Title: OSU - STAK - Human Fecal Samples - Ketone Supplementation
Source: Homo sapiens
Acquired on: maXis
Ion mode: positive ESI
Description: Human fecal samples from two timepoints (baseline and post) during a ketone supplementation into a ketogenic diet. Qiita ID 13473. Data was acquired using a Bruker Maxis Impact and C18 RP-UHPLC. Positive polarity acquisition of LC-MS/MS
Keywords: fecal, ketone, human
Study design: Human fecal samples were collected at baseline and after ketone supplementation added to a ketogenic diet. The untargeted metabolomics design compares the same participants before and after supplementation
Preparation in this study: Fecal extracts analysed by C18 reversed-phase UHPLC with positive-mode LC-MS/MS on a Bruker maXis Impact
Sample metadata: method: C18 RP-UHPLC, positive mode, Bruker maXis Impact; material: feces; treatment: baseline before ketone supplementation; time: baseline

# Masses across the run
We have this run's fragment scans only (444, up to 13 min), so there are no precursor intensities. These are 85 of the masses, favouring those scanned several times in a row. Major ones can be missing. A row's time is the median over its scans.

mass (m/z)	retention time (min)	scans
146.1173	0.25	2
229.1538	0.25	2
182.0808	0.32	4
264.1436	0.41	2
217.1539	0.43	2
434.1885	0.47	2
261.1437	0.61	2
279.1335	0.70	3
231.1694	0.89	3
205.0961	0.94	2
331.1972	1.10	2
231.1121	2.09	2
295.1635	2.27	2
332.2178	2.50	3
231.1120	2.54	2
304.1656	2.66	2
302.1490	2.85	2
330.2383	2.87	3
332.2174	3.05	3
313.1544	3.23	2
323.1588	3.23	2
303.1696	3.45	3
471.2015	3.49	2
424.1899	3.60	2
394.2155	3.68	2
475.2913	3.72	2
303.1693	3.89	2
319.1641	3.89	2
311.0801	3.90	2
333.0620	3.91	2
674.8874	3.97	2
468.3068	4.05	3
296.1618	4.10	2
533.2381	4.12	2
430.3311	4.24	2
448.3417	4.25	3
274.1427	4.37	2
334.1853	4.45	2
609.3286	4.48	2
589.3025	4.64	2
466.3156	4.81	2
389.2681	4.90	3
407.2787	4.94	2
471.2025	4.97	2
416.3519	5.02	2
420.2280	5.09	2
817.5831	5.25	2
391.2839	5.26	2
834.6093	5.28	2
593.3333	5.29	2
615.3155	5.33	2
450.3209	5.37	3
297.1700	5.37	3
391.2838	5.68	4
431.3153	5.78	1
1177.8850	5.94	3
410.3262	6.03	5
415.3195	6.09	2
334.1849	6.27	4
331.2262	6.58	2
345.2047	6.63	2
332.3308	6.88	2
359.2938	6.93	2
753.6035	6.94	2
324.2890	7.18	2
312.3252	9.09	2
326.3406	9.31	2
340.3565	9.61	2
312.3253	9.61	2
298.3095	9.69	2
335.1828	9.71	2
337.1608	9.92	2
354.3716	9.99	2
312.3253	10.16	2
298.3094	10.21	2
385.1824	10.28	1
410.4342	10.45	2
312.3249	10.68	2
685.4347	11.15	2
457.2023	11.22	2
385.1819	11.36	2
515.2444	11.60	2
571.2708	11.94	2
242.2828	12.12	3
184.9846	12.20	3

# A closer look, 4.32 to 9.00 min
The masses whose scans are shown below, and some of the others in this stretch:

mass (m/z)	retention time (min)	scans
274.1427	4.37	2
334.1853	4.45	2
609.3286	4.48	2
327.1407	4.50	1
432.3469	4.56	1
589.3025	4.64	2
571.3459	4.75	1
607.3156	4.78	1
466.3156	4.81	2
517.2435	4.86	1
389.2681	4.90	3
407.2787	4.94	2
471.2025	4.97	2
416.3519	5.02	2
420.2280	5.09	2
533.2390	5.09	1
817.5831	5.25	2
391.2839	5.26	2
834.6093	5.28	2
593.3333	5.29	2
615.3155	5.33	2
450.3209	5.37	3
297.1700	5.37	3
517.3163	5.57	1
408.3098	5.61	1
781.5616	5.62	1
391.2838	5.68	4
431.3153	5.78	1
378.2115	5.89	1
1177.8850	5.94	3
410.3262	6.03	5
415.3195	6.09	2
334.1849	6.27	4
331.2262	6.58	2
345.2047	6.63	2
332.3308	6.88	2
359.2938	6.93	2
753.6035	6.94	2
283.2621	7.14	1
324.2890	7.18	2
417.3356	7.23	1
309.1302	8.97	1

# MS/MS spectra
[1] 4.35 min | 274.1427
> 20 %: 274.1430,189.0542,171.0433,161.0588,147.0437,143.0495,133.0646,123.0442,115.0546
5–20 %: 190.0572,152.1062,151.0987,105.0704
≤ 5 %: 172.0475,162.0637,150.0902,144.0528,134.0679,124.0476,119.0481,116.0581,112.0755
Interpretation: [M+H]+ of C16H19NO3; best candidate, uncertain: O=C(C=CC=Cc1ccc(O)c(O)c1)N1CCCCC1.
Structure candidates for C16H19NO3 [M+H]+, most likely first:
  O=C(C=CC=Cc1ccc(O)c(O)c1)N1CCCCC1, p=0.65
  O=C(C=CC=Cc1cccc(O)c1O)N1CCCCC1 (in silico), p=0.03
  none of these, p=0.32
Peak assignments:
  274.1430 C16H20NO3+ precursor
  189.0542 C11H9O3+ (loss of C5H11N)
  171.0433 C11H7O2+ (loss of C5H13NO)
  161.0588 C10H9O2+ (loss of C6H11NO)
  152.1062 C9H14NO+ (loss of C7H6O2)
  147.0437 C9H7O2+ (loss of C7H13NO)
  143.0495 C10H7O+ (loss of C6H13NO2)
  133.0646 C9H9O+ (loss of C7H11NO2)
  123.0442 C7H7O2+ (loss of C9H13NO)
  115.0546 C9H7+ (loss of C7H13NO3)
  105.0704 C8H9+ (loss of C8H11NO3)

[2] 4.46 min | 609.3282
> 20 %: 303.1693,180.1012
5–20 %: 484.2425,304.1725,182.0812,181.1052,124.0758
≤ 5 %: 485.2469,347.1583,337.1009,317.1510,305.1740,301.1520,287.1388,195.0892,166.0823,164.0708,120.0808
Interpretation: C33H45N4O7+; most likely C33H44N4O7 as [M+H]+. No structure assigned. Likely class: Tetrapyrroles and derivatives.
Peak assignments:
  484.2425 C26H34N3O6+ (loss of C7H11NO)
  303.1693 C17H23N2O3+
  182.0812 C9H12NO3+
  180.1012 C10H14NO2+
  124.0758 C7H10NO+

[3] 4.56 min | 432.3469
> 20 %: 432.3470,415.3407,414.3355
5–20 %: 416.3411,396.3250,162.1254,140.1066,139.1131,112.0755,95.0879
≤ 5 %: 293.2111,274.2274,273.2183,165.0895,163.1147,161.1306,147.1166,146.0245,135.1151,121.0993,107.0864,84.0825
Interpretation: Ion formula C27H46NO3+; adduct and structure open. This scan alone may not settle the call.
Peak assignments:
  432.3470 C27H46NO3+ precursor
  414.3355 C27H44NO2+ (loss of H2O)
  396.3250 C27H42NO+ (loss of 2 H2O)
  293.2111 C18H29O3+ (loss of C9H17N)
  140.1066 C8H14NO+
  112.0755 C6H10NO+

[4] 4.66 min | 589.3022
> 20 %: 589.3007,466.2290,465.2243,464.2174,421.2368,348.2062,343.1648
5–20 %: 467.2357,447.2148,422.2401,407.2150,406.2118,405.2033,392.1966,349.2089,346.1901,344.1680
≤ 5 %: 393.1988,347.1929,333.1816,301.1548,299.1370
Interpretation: C33H41N4O6+; most likely C33H40N4O6 as [M+H]+. No structure assigned. Likely class: Tetrapyrroles and derivatives.
Structure candidates for C33H40N4O6 [M+H]+, most likely first:
  CC=C1C(=CC2=NC(=Cc3[nH]c(CC4NC(=O)C(CC)=C4C)c(C)c3CCC(=O)O)C(CCC(=O)O)=C2C)NC(=O)C1C (in silico), p=0.13
  none of these, p=0.87
Peak assignments:
  589.3007 C33H41N4O6+ precursor
  465.2243 C28H33O6+ (loss of C5H8N4)
  464.2174 C26H30N3O5+ (loss of C7H11NO)
  447.2148 C28H31O5+ (loss of C5H10N4O)
  406.2118 C24H28N3O3+ (loss of C9H13NO3)
  392.1966 C23H26N3O3+ (loss of C10H15NO3)
  348.2062 C22H26N3O+
  346.1901 C22H24N3O+
  343.1648 C19H23N2O4+
  333.1816 C18H25N2O4+

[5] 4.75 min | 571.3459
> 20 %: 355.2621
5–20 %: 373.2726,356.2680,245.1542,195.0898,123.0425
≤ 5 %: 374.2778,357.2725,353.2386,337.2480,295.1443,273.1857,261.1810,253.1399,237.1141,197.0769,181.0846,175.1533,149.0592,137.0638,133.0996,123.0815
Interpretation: C30H51O10+; most likely C30H50O10 as [M+H]+. No structure assigned. Some main peaks are unassigned, so the spectrum may be mixed.

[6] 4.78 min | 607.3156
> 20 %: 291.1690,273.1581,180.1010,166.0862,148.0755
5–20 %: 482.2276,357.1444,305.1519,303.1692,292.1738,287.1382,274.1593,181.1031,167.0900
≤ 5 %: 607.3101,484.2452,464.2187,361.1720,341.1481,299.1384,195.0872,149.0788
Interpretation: C33H43N4O7+; most likely C33H42N4O7 as [M+H]+. No structure assigned. Likely class: Tetrapyrroles and derivatives.
Peak assignments:
  607.3101 C33H43N4O7+ precursor
  482.2276 C26H32N3O6+ (loss of C7H11NO)
  361.1720 C14H25N4O7+
  357.1444 C19H21N2O5+
  341.1481 C19H21N2O4+
  303.1692 C17H23N2O3+
  299.1384 C17H19N2O3+
  291.1690 C16H23N2O3+
  287.1382 C16H19N2O3+
  273.1581 C16H21N2O2+
  195.0872 C8H11N4O2+
  180.1010 C10H14NO2+
  166.0862 C9H12NO2+
  148.0755 C9H10NO+

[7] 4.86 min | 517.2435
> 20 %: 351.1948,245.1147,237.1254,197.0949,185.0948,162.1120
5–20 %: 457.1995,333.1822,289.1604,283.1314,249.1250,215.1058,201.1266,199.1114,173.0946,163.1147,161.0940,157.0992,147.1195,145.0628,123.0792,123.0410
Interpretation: Ion formula C28H37O9+; adduct and structure open. This scan alone may not settle the call.

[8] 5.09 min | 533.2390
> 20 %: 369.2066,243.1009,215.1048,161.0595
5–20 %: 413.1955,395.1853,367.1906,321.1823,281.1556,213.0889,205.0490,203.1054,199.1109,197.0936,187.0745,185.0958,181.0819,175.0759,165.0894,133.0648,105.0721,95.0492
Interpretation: Tentatively Nomilinic acid, CC(=O)OC(CC(=O)O)C1(C)C(C(C)(C)O)CC(=O)C2(C)C1CCC1(C)C(c3ccoc3)OC(=O)C3OC312 or a related isomer (C28H36O10, [M+H]+).
Structure candidates for C28H36O10 [M+H]+, most likely first:
  Nomilinic acid, CC(=O)OC(CC(=O)O)C1(C)C(C(C)(C)O)CC(=O)C2(C)C1CCC1(C)C(c3ccoc3)OC(=O)C3OC312, p=0.29
  CC(=O)OC(C)(C)C1C(=O)CC2(C)C(CCC3(C)C(c4ccoc4)OC(=O)C4OC432)C1(C)C(O)CC(=O)O, p=0.06
  CC(=O)OC1CC2C(C)(C)OC(=O)CC(O)C2(C)C2C(O)CC3(C)C(c4ccoc4)OC(=O)C4OC43C12C, p=0.05
  none of these, p=0.60
Peak assignments:
  413.1955 C24H29O6+ (loss of C4H8O4)
  395.1853 C24H27O5+ (loss of C4H10O5)
  369.2066 C23H29O4+ (loss of C5H8O6)
  367.1906 C23H27O4+ (loss of C5H10O6)
  243.1009 C15H15O3+
  205.0490 C11H9O4+
  203.1054 C13H15O2+
  199.1109 C14H15O+
  187.0745 C12H11O2+
  185.0958 C13H13O+
  175.0759 C11H11O2+
  161.0595 C10H9O2+
  133.0648 C9H9O+
  95.0492 C6H7O+

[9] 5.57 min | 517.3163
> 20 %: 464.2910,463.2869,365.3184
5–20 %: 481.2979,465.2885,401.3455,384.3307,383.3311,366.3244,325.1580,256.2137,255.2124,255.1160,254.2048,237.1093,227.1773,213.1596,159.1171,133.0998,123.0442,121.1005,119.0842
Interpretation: C27H49O7S+; most likely C27H48O7S as [M+H]+. No structure assigned.
Structure candidates for C27H48O7S [M+H]+, most likely first:
  CC(CCCC(C)C1CCC2C3C(O)CC4CC(O)CCC4(C)C3CC(O)C12C)COS(=O)(=O)O (in silico), p=0.13
  none of these, p=0.87
Peak assignments:
  481.2979 C27H45O5S+ (loss of 2 H2O)
  463.2869 C27H43O4S+ (loss of 3 H2O)
  401.3455 C24H49O2S+ (loss of C3O5)
  255.2124 C16H31S+
  159.1171 C12H15+
  123.0442 C7H7O2+
  121.1005 C9H13+

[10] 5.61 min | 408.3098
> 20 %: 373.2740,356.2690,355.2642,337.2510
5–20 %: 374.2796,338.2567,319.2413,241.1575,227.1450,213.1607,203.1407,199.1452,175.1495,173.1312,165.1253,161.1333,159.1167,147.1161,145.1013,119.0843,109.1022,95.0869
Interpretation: Tentatively 7alpha-hydroxy-3-oxo-5beta-cholan-24-oate, CC(CCC(=O)O)C1CCC2C3C(O)CC4CC(=O)CCC4(C)C3CCC12C or a related isomer (C24H38O4, [M+NH4]+). Likely class: Steroids and steroid derivatives.
Peak assignments:
  373.2740 C24H37O3+ (loss of H2O + NH3)
  355.2642 C24H35O2+ (loss of 2 H2O + NH3)
  337.2510 C24H33O+
  319.2413 C24H31+
  173.1312 C13H17+
  159.1167 C12H15+
  147.1161 C11H15+
  145.1013 C11H13+

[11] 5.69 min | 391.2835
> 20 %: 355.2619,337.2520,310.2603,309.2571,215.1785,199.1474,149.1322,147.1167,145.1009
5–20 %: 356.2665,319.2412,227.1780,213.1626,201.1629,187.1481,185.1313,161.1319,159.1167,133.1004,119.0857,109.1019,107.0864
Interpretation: Comes out with scan 10, and the two masses fit one molecule, C24H38O4, as [M+NH4]+ there and [M+H]+ here. Going by this scan only: C24H38O4, seen as [M+H]+. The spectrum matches 12-Ketolithocholic acid, CC(CCC(=O)O)C1CCC2C3CCC4CC(O)CCC4(C)C3CC(=O)C12C (MSI level 2). Stereochemistry is not determined. Class: Lipids and lipid-like molecules > Steroids and steroid derivatives.
Peak assignments:
  355.2619 C24H35O2+ (loss of 2 H2O)
  337.2520 C24H33O+ (loss of 3 H2O)
  319.2412 C24H31+
  309.2571 C23H33+
  227.1780 C17H23+ (loss of C7H16O4)
  215.1785 C16H23+ (loss of C8H16O4)
  213.1626 C16H21+ (loss of C8H18O4)
  201.1629 C15H21+ (loss of C9H18O4)
  199.1474 C15H19+ (loss of C9H20O4)
  187.1481 C14H19+
  185.1313 C14H17+
  161.1319 C12H17+
  159.1167 C12H15+
  149.1322 C11H17+
  147.1167 C11H15+
  145.1009 C11H13+
  133.1004 C10H13+
  119.0857 C9H11+
  109.1019 C8H13+

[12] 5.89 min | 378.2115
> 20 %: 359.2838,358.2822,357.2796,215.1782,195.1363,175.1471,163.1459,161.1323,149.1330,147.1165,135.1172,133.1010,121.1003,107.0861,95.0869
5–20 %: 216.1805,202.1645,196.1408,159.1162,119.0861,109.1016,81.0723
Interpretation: Best ion formula, uncertain: C17H32NO8+. This spectrum alone may not be enough to confirm it.

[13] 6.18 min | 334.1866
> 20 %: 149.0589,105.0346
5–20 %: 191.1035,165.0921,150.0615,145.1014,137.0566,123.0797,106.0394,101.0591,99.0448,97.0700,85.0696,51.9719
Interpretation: Likely siloxane background ion. This scan alone may not settle the call.

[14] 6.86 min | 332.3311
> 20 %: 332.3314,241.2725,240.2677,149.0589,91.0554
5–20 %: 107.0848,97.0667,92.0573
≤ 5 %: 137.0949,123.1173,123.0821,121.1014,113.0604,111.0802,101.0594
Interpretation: Ion formula C23H42N+; adduct and structure open.

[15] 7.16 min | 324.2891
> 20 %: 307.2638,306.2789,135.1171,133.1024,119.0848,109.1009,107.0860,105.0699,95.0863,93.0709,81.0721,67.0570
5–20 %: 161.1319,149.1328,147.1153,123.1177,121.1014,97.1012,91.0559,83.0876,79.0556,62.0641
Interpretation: C20H38NO2+; most likely C20H37NO2 as [M+H]+. No structure assigned.
Peak assignments:
  307.2638 C20H35O2+ (loss of NH3)
  306.2789 C20H36NO+ (loss of H2O)
  161.1319 C12H17+
  149.1328 C11H17+ (loss of C9H21NO2)
  135.1171 C10H15+ (loss of C10H23NO2)
  121.1014 C9H13+
  119.0848 C9H11+
  109.1009 C8H13+
  107.0860 C8H11+
  105.0699 C8H9+
  97.1012 C7H13+
  95.0863 C7H11+

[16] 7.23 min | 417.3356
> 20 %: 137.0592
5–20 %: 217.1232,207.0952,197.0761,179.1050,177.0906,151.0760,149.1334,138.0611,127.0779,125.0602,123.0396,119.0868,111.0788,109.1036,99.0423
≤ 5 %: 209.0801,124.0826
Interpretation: Best ion formula, uncertain: C27H45O3+.
Peak assignments:
  217.1232 C14H17O2+
  177.0906 C11H13O2+
  151.0760 C9H11O2+
  137.0592 C8H9O2+
  125.0602 C7H9O2+

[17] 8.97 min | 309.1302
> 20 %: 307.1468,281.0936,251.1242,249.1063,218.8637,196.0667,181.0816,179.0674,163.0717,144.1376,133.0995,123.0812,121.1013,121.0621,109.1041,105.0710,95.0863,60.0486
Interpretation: Best ion formula, uncertain: C11H21N2O8+. This spectrum alone may not be enough to confirm it.

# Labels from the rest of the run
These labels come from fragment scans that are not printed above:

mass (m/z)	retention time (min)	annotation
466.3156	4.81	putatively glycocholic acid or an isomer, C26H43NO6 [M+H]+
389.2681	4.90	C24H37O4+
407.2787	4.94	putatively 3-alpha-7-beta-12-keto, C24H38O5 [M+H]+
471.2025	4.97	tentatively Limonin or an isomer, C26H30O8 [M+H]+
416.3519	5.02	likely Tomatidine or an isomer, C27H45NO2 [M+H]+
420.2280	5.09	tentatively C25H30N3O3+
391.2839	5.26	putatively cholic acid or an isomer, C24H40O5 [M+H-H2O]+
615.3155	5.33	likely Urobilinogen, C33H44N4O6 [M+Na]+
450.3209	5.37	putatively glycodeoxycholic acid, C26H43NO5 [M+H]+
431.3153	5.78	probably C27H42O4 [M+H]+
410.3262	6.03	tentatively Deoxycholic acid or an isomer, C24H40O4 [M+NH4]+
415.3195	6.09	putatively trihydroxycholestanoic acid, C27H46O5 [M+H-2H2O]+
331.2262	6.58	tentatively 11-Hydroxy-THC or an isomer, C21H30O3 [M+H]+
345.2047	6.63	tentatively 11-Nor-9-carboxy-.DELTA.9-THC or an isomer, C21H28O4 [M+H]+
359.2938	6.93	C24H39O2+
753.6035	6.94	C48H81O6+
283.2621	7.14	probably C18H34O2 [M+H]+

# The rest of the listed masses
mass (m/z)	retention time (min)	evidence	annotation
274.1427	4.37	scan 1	tentatively O=C(C=CC=Cc1ccc(O)c(O)c1)N1CCCCC1, C16H19NO3 [M+H]+
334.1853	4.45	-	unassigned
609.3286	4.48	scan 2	probably C33H44N4O7 [M+H]+
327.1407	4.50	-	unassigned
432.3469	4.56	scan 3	probably C27H46NO3+
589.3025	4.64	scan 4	probably C33H40N4O6 [M+H]+
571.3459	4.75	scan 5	probably C30H50O10 [M+H]+ (the spectrum may be mixed)
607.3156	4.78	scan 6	probably C33H42N4O7 [M+H]+
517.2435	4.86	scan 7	probably C28H37O9+
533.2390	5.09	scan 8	tentatively Nomilinic acid or an isomer, C28H36O10 [M+H]+
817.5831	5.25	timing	probably [2M+H]+ of the molecule that gives 391.2839 (putatively cholic acid or an isomer)
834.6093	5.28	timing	probably [2M+NH4]+ of the molecule that gives 391.2839 (putatively cholic acid or an isomer)
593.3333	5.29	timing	probably [M+H]+ of the molecule that gives 615.3155 (likely Urobilinogen)
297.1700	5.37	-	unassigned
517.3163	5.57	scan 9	probably C27H48O7S [M+H]+
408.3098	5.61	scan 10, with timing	tentatively 7alpha-hydroxy-3-oxo-5beta-cholan-24-oate or an isomer, C24H38O4 [M+NH4]+, though it may just be [M+NH4]+ of the molecule that gives 391.2838 (putatively 12-Ketolithocholic acid)
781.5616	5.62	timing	probably [2M+H]+ of the molecule that gives 391.2838 (putatively 12-Ketolithocholic acid)
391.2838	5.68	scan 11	putatively 12-Ketolithocholic acid, C24H38O4 [M+H]+
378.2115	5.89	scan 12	tentatively C17H32NO8+
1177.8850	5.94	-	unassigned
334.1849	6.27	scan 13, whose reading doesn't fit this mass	unassigned
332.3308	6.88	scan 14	probably C23H42N+
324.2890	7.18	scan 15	probably C20H37NO2 [M+H]+
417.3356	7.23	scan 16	tentatively C27H45O3+
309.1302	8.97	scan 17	tentatively C11H21N2O8+

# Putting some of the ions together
- At 5.26 min, 3 masses probably come from one molecule, putatively cholic acid or an isomer (C24H40O5): 391.2839 [M+H-H2O]+, 817.5831 [2M+H]+ and 834.6093 [2M+NH4]+.
- At 5.33 min, 2 masses probably come from one molecule, likely Urobilinogen (C33H44N4O6): 615.3155 [M+Na]+ and 593.3333 [M+H]+.
- At 5.68 min, 2 masses probably come from one molecule, putatively 12-Ketolithocholic acid (C24H38O4): 391.2838 [M+H]+ and 781.5616 [2M+H]+.